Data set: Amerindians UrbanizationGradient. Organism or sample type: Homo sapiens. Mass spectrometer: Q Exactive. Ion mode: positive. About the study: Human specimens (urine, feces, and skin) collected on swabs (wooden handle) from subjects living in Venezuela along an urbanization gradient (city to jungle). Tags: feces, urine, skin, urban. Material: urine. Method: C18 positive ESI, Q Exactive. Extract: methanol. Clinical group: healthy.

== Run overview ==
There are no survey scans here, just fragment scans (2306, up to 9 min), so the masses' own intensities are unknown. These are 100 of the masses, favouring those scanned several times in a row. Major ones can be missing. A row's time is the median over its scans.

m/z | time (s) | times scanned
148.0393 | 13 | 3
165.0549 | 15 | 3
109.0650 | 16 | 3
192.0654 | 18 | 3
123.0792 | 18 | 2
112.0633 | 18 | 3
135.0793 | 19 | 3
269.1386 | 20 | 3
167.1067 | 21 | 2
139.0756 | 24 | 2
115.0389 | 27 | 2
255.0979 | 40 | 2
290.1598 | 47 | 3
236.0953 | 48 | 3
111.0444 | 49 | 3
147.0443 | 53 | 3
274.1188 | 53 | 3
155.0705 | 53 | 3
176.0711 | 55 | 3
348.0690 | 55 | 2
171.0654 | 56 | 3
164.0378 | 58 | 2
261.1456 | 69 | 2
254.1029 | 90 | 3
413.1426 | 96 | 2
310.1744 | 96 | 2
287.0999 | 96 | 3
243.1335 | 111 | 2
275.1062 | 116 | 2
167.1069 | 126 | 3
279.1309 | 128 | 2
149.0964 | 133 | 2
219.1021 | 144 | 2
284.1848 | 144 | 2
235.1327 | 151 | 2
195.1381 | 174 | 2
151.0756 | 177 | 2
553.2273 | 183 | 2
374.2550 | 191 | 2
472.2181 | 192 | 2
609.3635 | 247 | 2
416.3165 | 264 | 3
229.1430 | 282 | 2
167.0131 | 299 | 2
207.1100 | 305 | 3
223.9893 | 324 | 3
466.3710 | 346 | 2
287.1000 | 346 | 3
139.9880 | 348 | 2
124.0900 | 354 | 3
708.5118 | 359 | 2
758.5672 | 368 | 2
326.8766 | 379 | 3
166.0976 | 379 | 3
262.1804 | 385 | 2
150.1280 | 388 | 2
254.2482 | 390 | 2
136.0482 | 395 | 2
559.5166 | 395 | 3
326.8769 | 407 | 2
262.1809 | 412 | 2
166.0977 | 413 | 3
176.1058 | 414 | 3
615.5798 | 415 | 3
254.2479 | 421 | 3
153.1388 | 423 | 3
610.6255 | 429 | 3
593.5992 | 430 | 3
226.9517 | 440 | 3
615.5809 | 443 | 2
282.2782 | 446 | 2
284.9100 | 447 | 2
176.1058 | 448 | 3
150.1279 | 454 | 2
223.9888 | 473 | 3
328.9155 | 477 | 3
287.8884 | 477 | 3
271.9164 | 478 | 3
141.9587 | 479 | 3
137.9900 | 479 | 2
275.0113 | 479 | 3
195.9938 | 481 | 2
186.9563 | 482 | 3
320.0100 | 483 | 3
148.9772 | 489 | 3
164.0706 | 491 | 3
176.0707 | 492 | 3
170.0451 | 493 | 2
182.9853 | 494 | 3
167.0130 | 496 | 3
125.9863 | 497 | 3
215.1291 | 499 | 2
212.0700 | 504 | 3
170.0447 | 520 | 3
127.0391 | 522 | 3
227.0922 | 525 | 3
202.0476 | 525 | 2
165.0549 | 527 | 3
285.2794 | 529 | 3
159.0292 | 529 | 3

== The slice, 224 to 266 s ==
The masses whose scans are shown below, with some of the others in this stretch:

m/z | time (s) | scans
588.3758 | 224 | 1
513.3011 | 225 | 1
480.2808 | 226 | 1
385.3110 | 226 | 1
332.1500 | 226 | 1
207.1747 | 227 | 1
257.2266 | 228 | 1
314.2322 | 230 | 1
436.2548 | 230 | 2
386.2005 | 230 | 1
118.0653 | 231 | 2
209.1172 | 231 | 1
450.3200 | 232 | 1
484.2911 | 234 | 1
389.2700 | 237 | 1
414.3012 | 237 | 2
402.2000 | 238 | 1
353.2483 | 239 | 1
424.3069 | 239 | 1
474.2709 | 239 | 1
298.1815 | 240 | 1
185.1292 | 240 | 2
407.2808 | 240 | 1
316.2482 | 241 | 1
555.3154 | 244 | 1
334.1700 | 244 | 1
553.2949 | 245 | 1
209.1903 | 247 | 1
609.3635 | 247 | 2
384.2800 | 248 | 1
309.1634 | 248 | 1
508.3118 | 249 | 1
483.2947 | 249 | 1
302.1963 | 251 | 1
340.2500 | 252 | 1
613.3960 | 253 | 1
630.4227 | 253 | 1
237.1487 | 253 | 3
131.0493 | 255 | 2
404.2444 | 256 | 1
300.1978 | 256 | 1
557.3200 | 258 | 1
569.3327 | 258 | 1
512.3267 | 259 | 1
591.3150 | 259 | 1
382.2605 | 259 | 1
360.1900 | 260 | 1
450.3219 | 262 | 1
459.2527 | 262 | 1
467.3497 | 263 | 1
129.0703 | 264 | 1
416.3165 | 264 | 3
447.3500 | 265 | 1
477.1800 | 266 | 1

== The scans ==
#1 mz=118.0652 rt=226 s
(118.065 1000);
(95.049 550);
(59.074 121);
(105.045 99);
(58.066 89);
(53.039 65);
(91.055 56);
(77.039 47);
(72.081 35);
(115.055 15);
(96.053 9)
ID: Ion formula C8H8N+; adduct and structure open.

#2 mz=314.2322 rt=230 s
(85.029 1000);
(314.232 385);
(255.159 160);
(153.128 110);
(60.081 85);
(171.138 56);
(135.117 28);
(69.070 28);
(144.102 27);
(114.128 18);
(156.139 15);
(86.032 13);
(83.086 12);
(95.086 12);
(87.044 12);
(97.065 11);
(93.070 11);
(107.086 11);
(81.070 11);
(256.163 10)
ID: CAR 10:1, C17H32NO4, [M]+ (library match). Compound class: acylcarnitine.
Annotated peaks:
314.232: C17H32NO4+ (precursor)
255.159: C14H23O4+
153.128: C10H17O+
135.117: C10H15+
85.029: C4H5O2+
60.081: C3H10N+

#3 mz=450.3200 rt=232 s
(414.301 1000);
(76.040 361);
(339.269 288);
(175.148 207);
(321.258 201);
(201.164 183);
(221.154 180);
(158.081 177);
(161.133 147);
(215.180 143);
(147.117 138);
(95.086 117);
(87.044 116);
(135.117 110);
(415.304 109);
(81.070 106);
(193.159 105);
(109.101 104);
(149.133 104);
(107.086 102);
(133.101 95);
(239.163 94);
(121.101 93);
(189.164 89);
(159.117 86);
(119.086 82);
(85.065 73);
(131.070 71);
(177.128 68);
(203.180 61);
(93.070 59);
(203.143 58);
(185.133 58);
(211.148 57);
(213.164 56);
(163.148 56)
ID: [M+H]+, C26H43NO5, CC(CCC(=O)NCC(=O)O)C1CCC2C3C(O)CC4CC(O)CCC4(C)C3CCC12C, Glycoursodeoxycholic acid [level 2] Alternative with the same formula: glycodeoxycholic acid (CC(CCC(=O)NCC(=O)O)C1CCC2C3CCC4CC(O)CCC4(C)C3CC(O)C12C). Belongs to Steroids and steroid derivatives.
Annotated peaks:
414.301: C26H40NO3+
339.269: C24H35O+
321.258: C24H33+
215.180: C16H23+
213.164: C16H21+
211.148: C16H19+
203.180: C15H23+
203.143: C14H19O+
201.164: C15H21+
189.164: C14H21+
185.133: C14H17+
177.128: C12H17O+
175.148: C13H19+
163.148: C12H19+
161.133: C12H17+
159.117: C12H15+
158.081: C7H12NO3+
149.133: C11H17+
147.117: C11H15+
135.117: C10H15+
133.101: C10H13+
121.101: C9H13+
119.086: C9H11+
109.101: C8H13+
107.086: C8H11+
95.086: C7H11+
93.070: C7H9+
85.065: C5H9O+
81.070: C6H9+
76.040: C2H6NO2+

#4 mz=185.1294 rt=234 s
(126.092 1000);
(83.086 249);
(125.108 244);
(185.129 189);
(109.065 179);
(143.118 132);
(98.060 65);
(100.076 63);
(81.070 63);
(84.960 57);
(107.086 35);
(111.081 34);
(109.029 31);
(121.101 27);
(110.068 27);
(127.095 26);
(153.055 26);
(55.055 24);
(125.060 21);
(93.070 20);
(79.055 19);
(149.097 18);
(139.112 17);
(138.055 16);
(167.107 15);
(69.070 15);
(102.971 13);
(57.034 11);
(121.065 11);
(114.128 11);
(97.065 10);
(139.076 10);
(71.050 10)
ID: C9H17N2O2+; most likely C9H16N2O2 as [M+H]+. No structure assigned.
Annotated peaks:
185.129: C9H17N2O2+ (precursor)
143.118: C7H15N2O+
126.092: C7H12NO+
125.108: C7H13N2+
109.065: C7H9O+
100.076: C5H10NO+
98.060: C5H8NO+
83.086: C6H11+
81.070: C6H9+
Ranked candidates for C9H16N2O2 [M+H]+:
N-[3-(2-oxopyrrolidin-1-yl)propyl]acetamide, CC(=O)NCCCN1CCCC1=O 0.36
none of these 0.64

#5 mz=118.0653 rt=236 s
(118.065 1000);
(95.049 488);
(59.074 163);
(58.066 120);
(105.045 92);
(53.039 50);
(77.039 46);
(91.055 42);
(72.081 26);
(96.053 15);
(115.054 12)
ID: Tentative composition C8H8N+.

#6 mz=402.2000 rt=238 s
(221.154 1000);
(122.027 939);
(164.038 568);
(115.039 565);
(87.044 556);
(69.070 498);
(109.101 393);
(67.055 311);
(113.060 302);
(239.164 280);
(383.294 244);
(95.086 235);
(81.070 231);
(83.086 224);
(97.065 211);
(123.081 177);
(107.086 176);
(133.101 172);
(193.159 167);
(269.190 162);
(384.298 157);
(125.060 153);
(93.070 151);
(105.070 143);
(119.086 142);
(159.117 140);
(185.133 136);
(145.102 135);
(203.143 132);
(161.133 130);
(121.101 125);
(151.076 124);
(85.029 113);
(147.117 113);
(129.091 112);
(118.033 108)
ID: Low-mass fragments fit 161.133 C12H17+, 159.117 C12H15+, 147.117 C11H15+, 145.102 C11H13+, 133.101 C10H13+, 125.060 C7H9O2+, 123.081 C8H11O+, 121.101 C9H13+, 119.086 C9H11+, 115.039 C5H7O3+, 113.060 C6H9O2+, 109.101 C8H13+, 107.086 C8H11+, 105.070 C8H9+, 97.065 C6H9O+, 95.086 C7H11+, 93.070 C7H9+, 87.044 C4H7O2+, 85.029 C4H5O2+, 83.086 C6H11+, 81.070 C6H9+, 69.070 C5H9+, 67.055 C5H7+.

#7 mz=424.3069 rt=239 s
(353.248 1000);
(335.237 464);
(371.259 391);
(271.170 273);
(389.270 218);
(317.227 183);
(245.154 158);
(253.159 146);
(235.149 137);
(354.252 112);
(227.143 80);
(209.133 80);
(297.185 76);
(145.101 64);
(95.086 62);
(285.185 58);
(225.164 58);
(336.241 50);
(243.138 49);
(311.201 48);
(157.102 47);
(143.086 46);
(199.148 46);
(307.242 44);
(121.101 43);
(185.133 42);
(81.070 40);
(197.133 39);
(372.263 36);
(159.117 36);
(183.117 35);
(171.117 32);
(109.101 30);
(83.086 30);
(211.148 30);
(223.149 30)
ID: [M+NH4]+ of C24H38O5; best candidate, uncertain: 7-Ketodeoxycholic acid, CC(CCC(=O)O)C1CCC2C3C(=O)CC4CC(O)CCC4(C)C3CC(O)C12C. Class: Steroids and steroid derivatives.
Annotated peaks:
389.270: C24H37O4+
371.259: C24H35O3+
353.248: C24H33O2+
335.237: C24H31O+
311.201: C21H27O2+
307.242: C23H31+
227.143: C16H19O+
225.164: C17H21+
209.133: C16H17+
199.148: C15H19+
185.133: C14H17+
157.102: C12H13+
145.101: C11H13+
143.086: C11H11+
121.101: C9H13+
95.086: C7H11+
81.070: C6H9+
Ranked candidates for C24H38O5 [M+NH4]+:
7-Ketodeoxycholic acid, CC(CCC(=O)O)C1CCC2C3C(=O)CC4CC(O)CCC4(C)C3CC(O)C12C 0.67
none of these 0.33

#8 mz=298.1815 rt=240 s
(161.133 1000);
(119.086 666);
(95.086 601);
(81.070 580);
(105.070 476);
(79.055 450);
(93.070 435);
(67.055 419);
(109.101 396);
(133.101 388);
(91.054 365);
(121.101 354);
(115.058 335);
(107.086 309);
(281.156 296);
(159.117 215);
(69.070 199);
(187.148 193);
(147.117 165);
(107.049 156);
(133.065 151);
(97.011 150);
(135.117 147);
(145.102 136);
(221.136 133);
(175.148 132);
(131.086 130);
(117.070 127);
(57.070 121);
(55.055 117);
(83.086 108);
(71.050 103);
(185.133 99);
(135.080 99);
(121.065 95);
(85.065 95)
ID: Formula candidates: C19H24NO2+ 0.46. Low-mass fragments fit 161.133 C12H17+, 159.117 C12H15+, 147.117 C11H15+, 145.102 C11H13+, 135.117 C10H15+, 133.101 C10H13+, 131.086 C10H11+, 121.101 C9H13+, 121.065 C8H9O+, 119.086 C9H11+, 117.070 C9H9+, 109.101 C8H13+, 107.086 C8H11+, 107.049 C7H7O+, 105.070 C8H9+, 95.086 C7H11+, 93.070 C7H9+, 91.054 C7H7+, 85.065 C5H9O+, 83.086 C6H11+, 81.070 C6H9+, 79.055 C6H7+, 71.050 C4H7O+, 69.070 C5H9+, 67.055 C5H7+, 57.070 C4H9+, 55.055 C4H7+. Possible markers: 91.054 (benzyl or tropylium).

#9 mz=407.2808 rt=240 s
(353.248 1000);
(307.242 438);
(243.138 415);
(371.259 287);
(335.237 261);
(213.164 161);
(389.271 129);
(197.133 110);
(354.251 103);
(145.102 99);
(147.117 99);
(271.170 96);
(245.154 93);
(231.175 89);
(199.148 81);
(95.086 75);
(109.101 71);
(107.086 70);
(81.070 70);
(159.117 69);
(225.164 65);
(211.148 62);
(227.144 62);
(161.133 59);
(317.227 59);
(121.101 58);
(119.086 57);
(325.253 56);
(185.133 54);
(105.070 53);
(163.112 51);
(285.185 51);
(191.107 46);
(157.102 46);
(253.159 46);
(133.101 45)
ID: Elutes with scan 7, and the two masses fit one molecule, C24H38O5, as [M+NH4]+ there and [M+H]+ here. Going by this scan only: Putatively 3-alpha-7-beta-12-keto (C24H38O5, [M+H]+): CC(CCC(=O)O)C1CCC2C3C(O)CC4CC(O)CCC4(C)C3CC(=O)C12C. Class: Lipids and lipid-like molecules > Steroids and steroid derivatives.
Annotated peaks:
389.271: C24H37O4+
371.259: C24H35O3+
353.248: C24H33O2+
335.237: C24H31O+
325.253: C23H33O+
317.227: C24H29+
307.242: C23H31+
245.154: C16H21O2+
231.175: C16H23O+
213.164: C16H21+
211.148: C16H19+
199.148: C15H19+
197.133: C15H17+
191.107: C12H15O2+
185.133: C14H17+
163.112: C11H15O+
161.133: C12H17+
159.117: C12H15+
157.102: C12H13+
147.117: C11H15+
145.102: C11H13+
133.101: C10H13+
121.101: C9H13+
119.086: C9H11+
109.101: C8H13+
107.086: C8H11+
105.070: C8H9+
95.086: C7H11+
81.070: C6H9+

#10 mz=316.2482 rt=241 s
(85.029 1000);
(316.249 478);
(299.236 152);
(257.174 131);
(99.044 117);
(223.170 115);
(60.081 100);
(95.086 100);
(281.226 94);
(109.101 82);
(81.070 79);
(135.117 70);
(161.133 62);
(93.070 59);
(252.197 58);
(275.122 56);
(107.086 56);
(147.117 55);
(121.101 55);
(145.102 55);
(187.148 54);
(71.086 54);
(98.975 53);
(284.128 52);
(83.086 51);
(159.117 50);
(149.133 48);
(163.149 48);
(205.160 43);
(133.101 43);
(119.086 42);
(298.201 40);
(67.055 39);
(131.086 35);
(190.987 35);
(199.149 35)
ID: Lipid: CAR 10:0 (C17H33NO4, [M+H]+).
Annotated peaks:
316.249: C17H34NO4+ (precursor)
257.174: C14H25O4+
252.197: C15H26NO2+
223.170: C14H23O2+
205.160: C14H21O+
187.148: C14H19+
163.149: C12H19+
161.133: C12H17+
159.117: C12H15+
149.133: C11H17+
147.117: C11H15+
145.102: C11H13+
135.117: C10H15+
133.101: C10H13+
121.101: C9H13+
119.086: C9H11+
109.101: C8H13+
107.086: C8H11+
99.044: C5H7O2+
95.086: C7H11+
93.070: C7H9+
85.029: C4H5O2+
83.086: C6H11+
81.070: C6H9+
71.086: C5H11+
60.081: C3H10N+

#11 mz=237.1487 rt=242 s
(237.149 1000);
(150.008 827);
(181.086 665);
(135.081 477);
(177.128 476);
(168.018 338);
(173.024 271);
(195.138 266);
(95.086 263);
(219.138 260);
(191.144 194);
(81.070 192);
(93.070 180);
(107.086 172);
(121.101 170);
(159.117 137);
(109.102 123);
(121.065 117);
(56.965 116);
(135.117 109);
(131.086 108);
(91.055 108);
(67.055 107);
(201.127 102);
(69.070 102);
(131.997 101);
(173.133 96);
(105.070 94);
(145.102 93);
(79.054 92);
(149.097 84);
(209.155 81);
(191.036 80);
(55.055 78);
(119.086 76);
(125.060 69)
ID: Ion formula C14H21O3+; adduct and structure open.
Annotated peaks:
237.149: C14H21O3+ (precursor)
219.138: C14H19O2+
209.155: C13H21O2+
201.127: C14H17O+
195.138: C12H19O2+
191.144: C13H19O+
181.086: C10H13O3+
177.128: C12H17O+
173.133: C13H17+
159.117: C12H15+
149.097: C10H13O+
145.102: C11H13+
135.117: C10H15+
135.081: C9H11O+
131.086: C10H11+
125.060: C7H9O2+
121.101: C9H13+
121.065: C8H9O+
119.086: C9H11+
109.102: C8H13+
107.086: C8H11+
105.070: C8H9+
95.086: C7H11+
93.070: C7H9+
91.055: C7H7+
81.070: C6H9+
79.054: C6H7+
69.070: C5H9+
67.055: C5H7+
55.055: C4H7+

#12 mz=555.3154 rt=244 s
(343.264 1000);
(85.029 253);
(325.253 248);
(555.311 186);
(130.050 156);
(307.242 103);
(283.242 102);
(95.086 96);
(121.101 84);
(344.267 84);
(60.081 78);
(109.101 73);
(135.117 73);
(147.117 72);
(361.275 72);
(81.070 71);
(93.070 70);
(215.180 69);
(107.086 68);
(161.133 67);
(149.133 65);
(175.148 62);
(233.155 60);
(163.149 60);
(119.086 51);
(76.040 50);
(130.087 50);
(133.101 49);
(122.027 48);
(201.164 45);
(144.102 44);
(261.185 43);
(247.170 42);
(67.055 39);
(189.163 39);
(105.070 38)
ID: Tentatively CC(CC(=O)O)C1CCC2C3C(O)CC4CC(OC5OC(C(=O)O)C(O)C(O)C5O)CCC4(C)C3CCC12C or a related isomer (C29H46O10, [M+H]+). A better scan would help confirm this.
Annotated peaks:
555.311: C29H47O10+ (precursor)
361.275: C23H37O3+
343.264: C23H35O2+
325.253: C23H33O+
283.242: C21H31+
261.185: C17H25O2+
247.170: C16H23O2+
233.155: C15H21O2+
215.180: C16H23+
201.164: C15H21+
175.148: C13H19+
163.149: C12H19+
161.133: C12H17+
149.133: C11H17+
147.117: C11H15+
135.117: C10H15+
133.101: C10H13+
121.101: C9H13+
119.086: C9H11+
109.101: C8H13+
107.086: C8H11+
95.086: C7H11+
93.070: C7H9+
85.029: C4H5O2+
81.070: C6H9+
Ranked candidates for C29H46O10 [M+H]+:
CC(CC(=O)O)C1CCC2C3C(O)CC4CC(OC5OC(C(=O)O)C(O)C(O)C5O)CCC4(C)C3CCC12C 0.32
CC(CC(=O)OC1OC(C(=O)O)C(O)C(O)C1O)C1CCC2C3C(O)CC4CC(O)CCC4(C)C3CCC12C 0.04
CC(CC(=O)O)C1CCC2C3CCC4CC(OC5OC(C(=O)O)C(O)C(O)C5O)CCC4(C)C3CC(O)C12C (in silico) 0.04
none of these 0.60

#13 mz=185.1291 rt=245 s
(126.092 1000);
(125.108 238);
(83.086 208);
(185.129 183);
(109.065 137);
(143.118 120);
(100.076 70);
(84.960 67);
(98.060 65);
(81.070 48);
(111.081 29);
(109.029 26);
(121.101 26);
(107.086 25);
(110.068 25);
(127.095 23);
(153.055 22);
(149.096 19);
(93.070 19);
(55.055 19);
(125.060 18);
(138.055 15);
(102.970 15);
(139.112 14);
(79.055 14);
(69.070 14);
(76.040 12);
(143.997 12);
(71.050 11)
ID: C9H17N2O2+; most likely C9H16N2O2 as [M+H]+. No structure assigned.
Annotated peaks:
185.129: C9H17N2O2+ (precursor)
143.118: C7H15N2O+
126.092: C7H12NO+
125.108: C7H13N2+
109.065: C7H9O+
100.076: C5H10NO+
98.060: C5H8NO+
83.086: C6H11+
81.070: C6H9+
Ranked candidates for C9H16N2O2 [M+H]+:
N-[3-(2-oxopyrrolidin-1-yl)propyl]acetamide, CC(=O)NCCCN1CCCC1=O 0.35
none of these 0.65

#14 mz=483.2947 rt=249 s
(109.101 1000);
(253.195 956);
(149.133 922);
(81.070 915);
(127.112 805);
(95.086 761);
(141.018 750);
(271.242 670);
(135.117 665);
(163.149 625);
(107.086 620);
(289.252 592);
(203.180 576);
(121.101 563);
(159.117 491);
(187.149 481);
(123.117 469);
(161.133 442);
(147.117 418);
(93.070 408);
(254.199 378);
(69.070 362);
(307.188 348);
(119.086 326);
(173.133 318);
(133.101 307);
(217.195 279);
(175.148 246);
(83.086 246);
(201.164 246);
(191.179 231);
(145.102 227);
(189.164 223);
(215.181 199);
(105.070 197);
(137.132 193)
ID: Formula candidates: C26H43O8+ 0.71. Under C26H43O8+: peaks explained: 289.252 C20H33O+, 271.242 C20H31+, 253.195 C19H25+, 217.195 C16H25+, 215.181 C16H23+, 203.180 C15H23+, 201.164 C15H21+, 191.179 C14H23+, 189.164 C14H21+, 187.149 C14H19+, 175.148 C13H19+, 173.133 C13H17+, 163.149 C12H19+, 161.133 C12H17+, 159.117 C12H15+, 149.133 C11H17+, 147.117 C11H15+, 145.102 C11H13+, 141.018 C6H5O4+, 137.132 C10H17+, 135.117 C10H15+, 133.101 C10H13+, 127.112 C8H15O+, 123.117 C9H15+, 121.101 C9H13+, 119.086 C9H11+, 109.101 C8H13+, 107.086 C8H11+, 105.070 C8H9+, 95.086 C7H11+, 93.070 C7H9+, 83.086 C6H11+, 81.070 C6H9+, 69.070 C5H9+.

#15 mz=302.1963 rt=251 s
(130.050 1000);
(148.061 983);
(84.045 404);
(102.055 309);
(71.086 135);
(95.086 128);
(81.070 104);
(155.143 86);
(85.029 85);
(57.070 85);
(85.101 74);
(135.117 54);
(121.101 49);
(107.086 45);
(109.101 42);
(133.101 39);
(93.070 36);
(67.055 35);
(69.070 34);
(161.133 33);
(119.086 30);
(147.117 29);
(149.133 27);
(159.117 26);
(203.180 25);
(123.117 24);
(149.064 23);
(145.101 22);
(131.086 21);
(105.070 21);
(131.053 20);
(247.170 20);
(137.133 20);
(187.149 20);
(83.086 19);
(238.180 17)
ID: [M+H]+, C15H27NO5, CCCCCCCCCC(=O)NC(CCC(=O)O)C(=O)O, Glu-C10:0 [level 2].
Annotated peaks:
155.143: C10H19O+
148.061: C5H10NO4+
137.133: C10H17+
130.050: C5H8NO3+
102.055: C4H8NO2+
95.086: C7H11+
85.101: C6H13+
84.045: C4H6NO+
81.070: C6H9+
71.086: C5H11+
69.070: C5H9+
67.055: C5H7+
57.070: C4H9+

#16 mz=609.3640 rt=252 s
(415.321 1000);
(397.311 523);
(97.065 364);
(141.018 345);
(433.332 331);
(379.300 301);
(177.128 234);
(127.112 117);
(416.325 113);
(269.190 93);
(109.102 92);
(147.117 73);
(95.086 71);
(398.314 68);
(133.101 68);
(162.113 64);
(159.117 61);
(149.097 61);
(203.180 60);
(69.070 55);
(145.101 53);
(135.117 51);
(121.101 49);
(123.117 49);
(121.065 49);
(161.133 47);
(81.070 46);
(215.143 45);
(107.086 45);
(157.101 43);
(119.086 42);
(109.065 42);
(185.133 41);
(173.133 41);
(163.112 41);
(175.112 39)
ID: C33H53O10+; most likely C33H52O10 as [M+H]+. No structure assigned. Class: Steroids and steroid derivatives.
Annotated peaks:
433.332: C27H45O4+
415.321: C27H43O3+
397.311: C27H41O2+
379.300: C27H39O+
269.190: C19H25O+
215.143: C15H19O+
203.180: C15H23+
185.133: C14H17+
177.128: C12H17O+
173.133: C13H17+
163.112: C11H15O+
161.133: C12H17+
159.117: C12H15+
157.101: C12H13+
149.097: C10H13O+
147.117: C11H15+
145.101: C11H13+
141.018: C6H5O4+
135.117: C10H15+
133.101: C10H13+
127.112: C8H15O+
123.117: C9H15+
121.101: C9H13+
121.065: C8H9O+
119.086: C9H11+
109.102: C8H13+
109.065: C7H9O+
107.086: C8H11+
97.065: C6H9O+
95.086: C7H11+
81.070: C6H9+
69.070: C5H9+

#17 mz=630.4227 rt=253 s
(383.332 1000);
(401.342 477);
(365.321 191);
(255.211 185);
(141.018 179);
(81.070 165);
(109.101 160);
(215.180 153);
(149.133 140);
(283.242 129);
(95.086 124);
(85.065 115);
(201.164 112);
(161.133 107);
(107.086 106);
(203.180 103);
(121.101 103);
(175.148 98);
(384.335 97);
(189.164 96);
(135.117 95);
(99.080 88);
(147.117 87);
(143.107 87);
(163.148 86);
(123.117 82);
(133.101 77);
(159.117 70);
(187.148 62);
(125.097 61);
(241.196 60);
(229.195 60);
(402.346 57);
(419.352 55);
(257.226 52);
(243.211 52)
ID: C33H60NO10+; most likely C33H56O10 as [M+NH4]+. No structure assigned. Class: Steroids and steroid derivatives.
Annotated peaks:
419.352: C27H47O3+
401.342: C27H45O2+
283.242: C21H31+
257.226: C19H29+
255.211: C19H27+
243.211: C18H27+
241.196: C18H25+
229.195: C17H25+
215.180: C16H23+
203.180: C15H23+
201.164: C15H21+
189.164: C14H21+
187.148: C14H19+
175.148: C13H19+
163.148: C12H19+
161.133: C12H17+
159.117: C12H15+
149.133: C11H17+
147.117: C11H15+
143.107: C8H15O2+
141.018: C6H5O4+
135.117: C10H15+
133.101: C10H13+
125.097: C8H13O+
123.117: C9H15+
121.101: C9H13+
109.101: C8H13+
107.086: C8H11+
99.080: C6H11O+
95.086: C7H11+
85.065: C5H9O+
81.070: C6H9+

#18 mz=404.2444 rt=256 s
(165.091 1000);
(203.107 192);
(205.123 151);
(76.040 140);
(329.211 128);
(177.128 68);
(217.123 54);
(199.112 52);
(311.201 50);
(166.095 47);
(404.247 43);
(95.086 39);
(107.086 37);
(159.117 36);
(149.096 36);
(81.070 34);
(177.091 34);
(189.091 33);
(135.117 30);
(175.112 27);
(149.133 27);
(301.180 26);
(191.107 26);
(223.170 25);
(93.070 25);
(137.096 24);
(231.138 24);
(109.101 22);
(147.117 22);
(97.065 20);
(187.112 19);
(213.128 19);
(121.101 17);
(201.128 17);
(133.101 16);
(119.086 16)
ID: C23H34NO5+; most likely C23H33NO5 as [M+H]+. No structure assigned.
Annotated peaks:
404.247: C23H34NO5+ (precursor)
329.211: C21H29O3+
311.201: C21H27O2+
217.123: C14H17O2+
205.123: C13H17O2+
203.107: C13H15O2+
199.112: C14H15O+
177.128: C12H17O+
165.091: C10H13O2+
76.040: C2H6NO2+
Ranked candidates for C23H33NO5 [M+H]+:
CC(=CCCC1(C)CCc2c(C)c(O)c(C)c(C)c2O1)CCC(=O)NCC(=O)O (in silico) 0.13
none of these 0.87

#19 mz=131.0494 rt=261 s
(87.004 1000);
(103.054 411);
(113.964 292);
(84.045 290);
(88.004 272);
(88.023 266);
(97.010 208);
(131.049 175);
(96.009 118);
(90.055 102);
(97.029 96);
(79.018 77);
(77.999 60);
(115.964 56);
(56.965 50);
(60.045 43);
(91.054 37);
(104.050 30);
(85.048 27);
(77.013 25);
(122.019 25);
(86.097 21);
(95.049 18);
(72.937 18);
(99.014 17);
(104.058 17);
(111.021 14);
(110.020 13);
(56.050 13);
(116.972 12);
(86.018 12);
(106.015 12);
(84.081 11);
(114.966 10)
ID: Ion formula C9H7O+; adduct and structure open. May be an in-source fragment. Much of the strong signal is not assigned to this ion.

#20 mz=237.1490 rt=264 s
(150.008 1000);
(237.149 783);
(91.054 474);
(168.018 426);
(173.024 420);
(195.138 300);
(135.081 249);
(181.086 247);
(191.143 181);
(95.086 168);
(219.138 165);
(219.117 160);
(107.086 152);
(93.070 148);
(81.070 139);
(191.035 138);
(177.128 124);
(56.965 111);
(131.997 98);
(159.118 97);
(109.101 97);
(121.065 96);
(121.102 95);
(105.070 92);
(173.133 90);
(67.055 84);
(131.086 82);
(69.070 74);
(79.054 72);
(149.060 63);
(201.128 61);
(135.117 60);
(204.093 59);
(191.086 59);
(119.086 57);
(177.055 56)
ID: Ion formula C14H21O3+; adduct and structure open.
Annotated peaks:
237.149: C14H21O3+ (precursor)
219.138: C14H19O2+
201.128: C14H17O+
195.138: C12H19O2+
191.143: C13H19O+
181.086: C10H13O3+
177.128: C12H17O+
173.133: C13H17+
159.118: C12H15+
149.060: C9H9O2+
135.117: C10H15+
135.081: C9H11O+
131.086: C10H11+
121.102: C9H13+
121.065: C8H9O+
119.086: C9H11+
109.101: C8H13+
107.086: C8H11+
105.070: C8H9+
95.086: C7H11+
93.070: C7H9+
91.054: C7H7+
81.070: C6H9+
79.054: C6H7+
69.070: C5H9+
67.055: C5H7+

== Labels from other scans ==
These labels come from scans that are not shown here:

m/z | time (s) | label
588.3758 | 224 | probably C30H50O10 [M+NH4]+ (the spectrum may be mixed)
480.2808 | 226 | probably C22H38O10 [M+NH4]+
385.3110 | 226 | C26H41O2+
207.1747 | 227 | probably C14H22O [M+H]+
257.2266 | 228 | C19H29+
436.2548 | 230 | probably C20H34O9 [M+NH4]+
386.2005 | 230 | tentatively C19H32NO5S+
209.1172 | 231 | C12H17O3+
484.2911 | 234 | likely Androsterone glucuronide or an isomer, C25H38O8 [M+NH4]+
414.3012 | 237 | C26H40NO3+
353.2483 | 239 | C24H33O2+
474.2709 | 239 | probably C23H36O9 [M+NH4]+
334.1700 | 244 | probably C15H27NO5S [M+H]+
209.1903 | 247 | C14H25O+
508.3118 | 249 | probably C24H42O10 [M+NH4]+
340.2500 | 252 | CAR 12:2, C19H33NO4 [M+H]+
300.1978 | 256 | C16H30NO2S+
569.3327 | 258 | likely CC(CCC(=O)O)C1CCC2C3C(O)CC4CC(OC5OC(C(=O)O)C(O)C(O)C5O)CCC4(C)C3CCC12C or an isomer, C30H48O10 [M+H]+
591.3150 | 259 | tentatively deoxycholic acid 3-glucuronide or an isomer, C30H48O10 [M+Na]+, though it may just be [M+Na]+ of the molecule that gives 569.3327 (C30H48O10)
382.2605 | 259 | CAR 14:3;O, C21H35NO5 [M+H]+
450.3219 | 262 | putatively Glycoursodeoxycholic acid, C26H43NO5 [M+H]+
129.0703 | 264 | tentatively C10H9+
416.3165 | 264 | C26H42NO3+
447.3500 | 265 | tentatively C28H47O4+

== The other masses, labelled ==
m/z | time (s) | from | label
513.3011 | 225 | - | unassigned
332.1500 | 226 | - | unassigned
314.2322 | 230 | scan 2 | putatively CAR 10:1, C17H32NO4 [M]+
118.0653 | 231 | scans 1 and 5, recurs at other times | probably C8H8N+ (perhaps background, or a peak's tail)
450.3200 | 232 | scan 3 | putatively Glycoursodeoxycholic acid or an isomer, C26H43NO5 [M+H]+
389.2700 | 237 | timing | probably [M+H-H2O]+ of the molecule that gives 407.2808 (putatively 3-alpha-7-beta-12-keto)
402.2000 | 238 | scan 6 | unassigned
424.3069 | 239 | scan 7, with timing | tentatively 7-Ketodeoxycholic acid, C24H38O5 [M+NH4]+, though it may just be [M+NH4]+ of the molecule that gives 407.2808 (putatively 3-alpha-7-beta-12-keto)
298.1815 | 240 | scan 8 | unassigned
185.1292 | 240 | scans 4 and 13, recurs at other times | probably C9H16N2O2 [M+H]+ (perhaps background, or a peak's tail)
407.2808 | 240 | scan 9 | putatively 3-alpha-7-beta-12-keto, C24H38O5 [M+H]+
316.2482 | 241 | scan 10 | CAR 10:0, C17H33NO4 [M+H]+
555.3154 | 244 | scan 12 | tentatively CC(CC(=O)O)C1CCC2C3C(O)CC4CC(OC5OC(C(=O)O)C(O)C(O)C5O)CCC4(C)C3CCC12C or an isomer, C29H46O10 [M+H]+
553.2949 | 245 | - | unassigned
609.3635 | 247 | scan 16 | probably C33H52O10 [M+H]+
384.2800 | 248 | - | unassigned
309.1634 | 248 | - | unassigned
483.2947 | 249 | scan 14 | unassigned
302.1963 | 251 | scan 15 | putatively Glu-C10:0, C15H27NO5 [M+H]+
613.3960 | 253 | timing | probably [M+H]+ of the molecule that gives 630.4227 (C33H56O10)
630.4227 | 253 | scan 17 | probably C33H56O10 [M+NH4]+
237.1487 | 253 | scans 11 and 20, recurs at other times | C14H21O3+ (perhaps background, or a peak's tail)
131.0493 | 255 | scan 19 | probably C9H7O+ (the spectrum may be mixed)
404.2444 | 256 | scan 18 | probably C23H33NO5 [M+H]+
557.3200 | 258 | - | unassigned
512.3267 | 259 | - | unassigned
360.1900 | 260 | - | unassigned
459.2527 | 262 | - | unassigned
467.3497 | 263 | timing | probably [M+NH4]+ of the molecule that gives 450.3219 (putatively Glycoursodeoxycholic acid)
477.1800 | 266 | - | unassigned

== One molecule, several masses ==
- At 240 s, 2 masses probably come from one molecule, putatively 3-alpha-7-beta-12-keto (C24H38O5): 407.2808 [M+H]+ and 389.2700 [M+H-H2O]+.
- At 253 s, 2 masses probably come from one molecule, C33H56O10: 630.4227 [M+NH4]+ and 613.3960 [M+H]+.
- At 262 s, 2 masses probably come from one molecule, putatively Glycoursodeoxycholic acid (C26H43NO5): 450.3219 [M+H]+ and 467.3497 [M+NH4]+.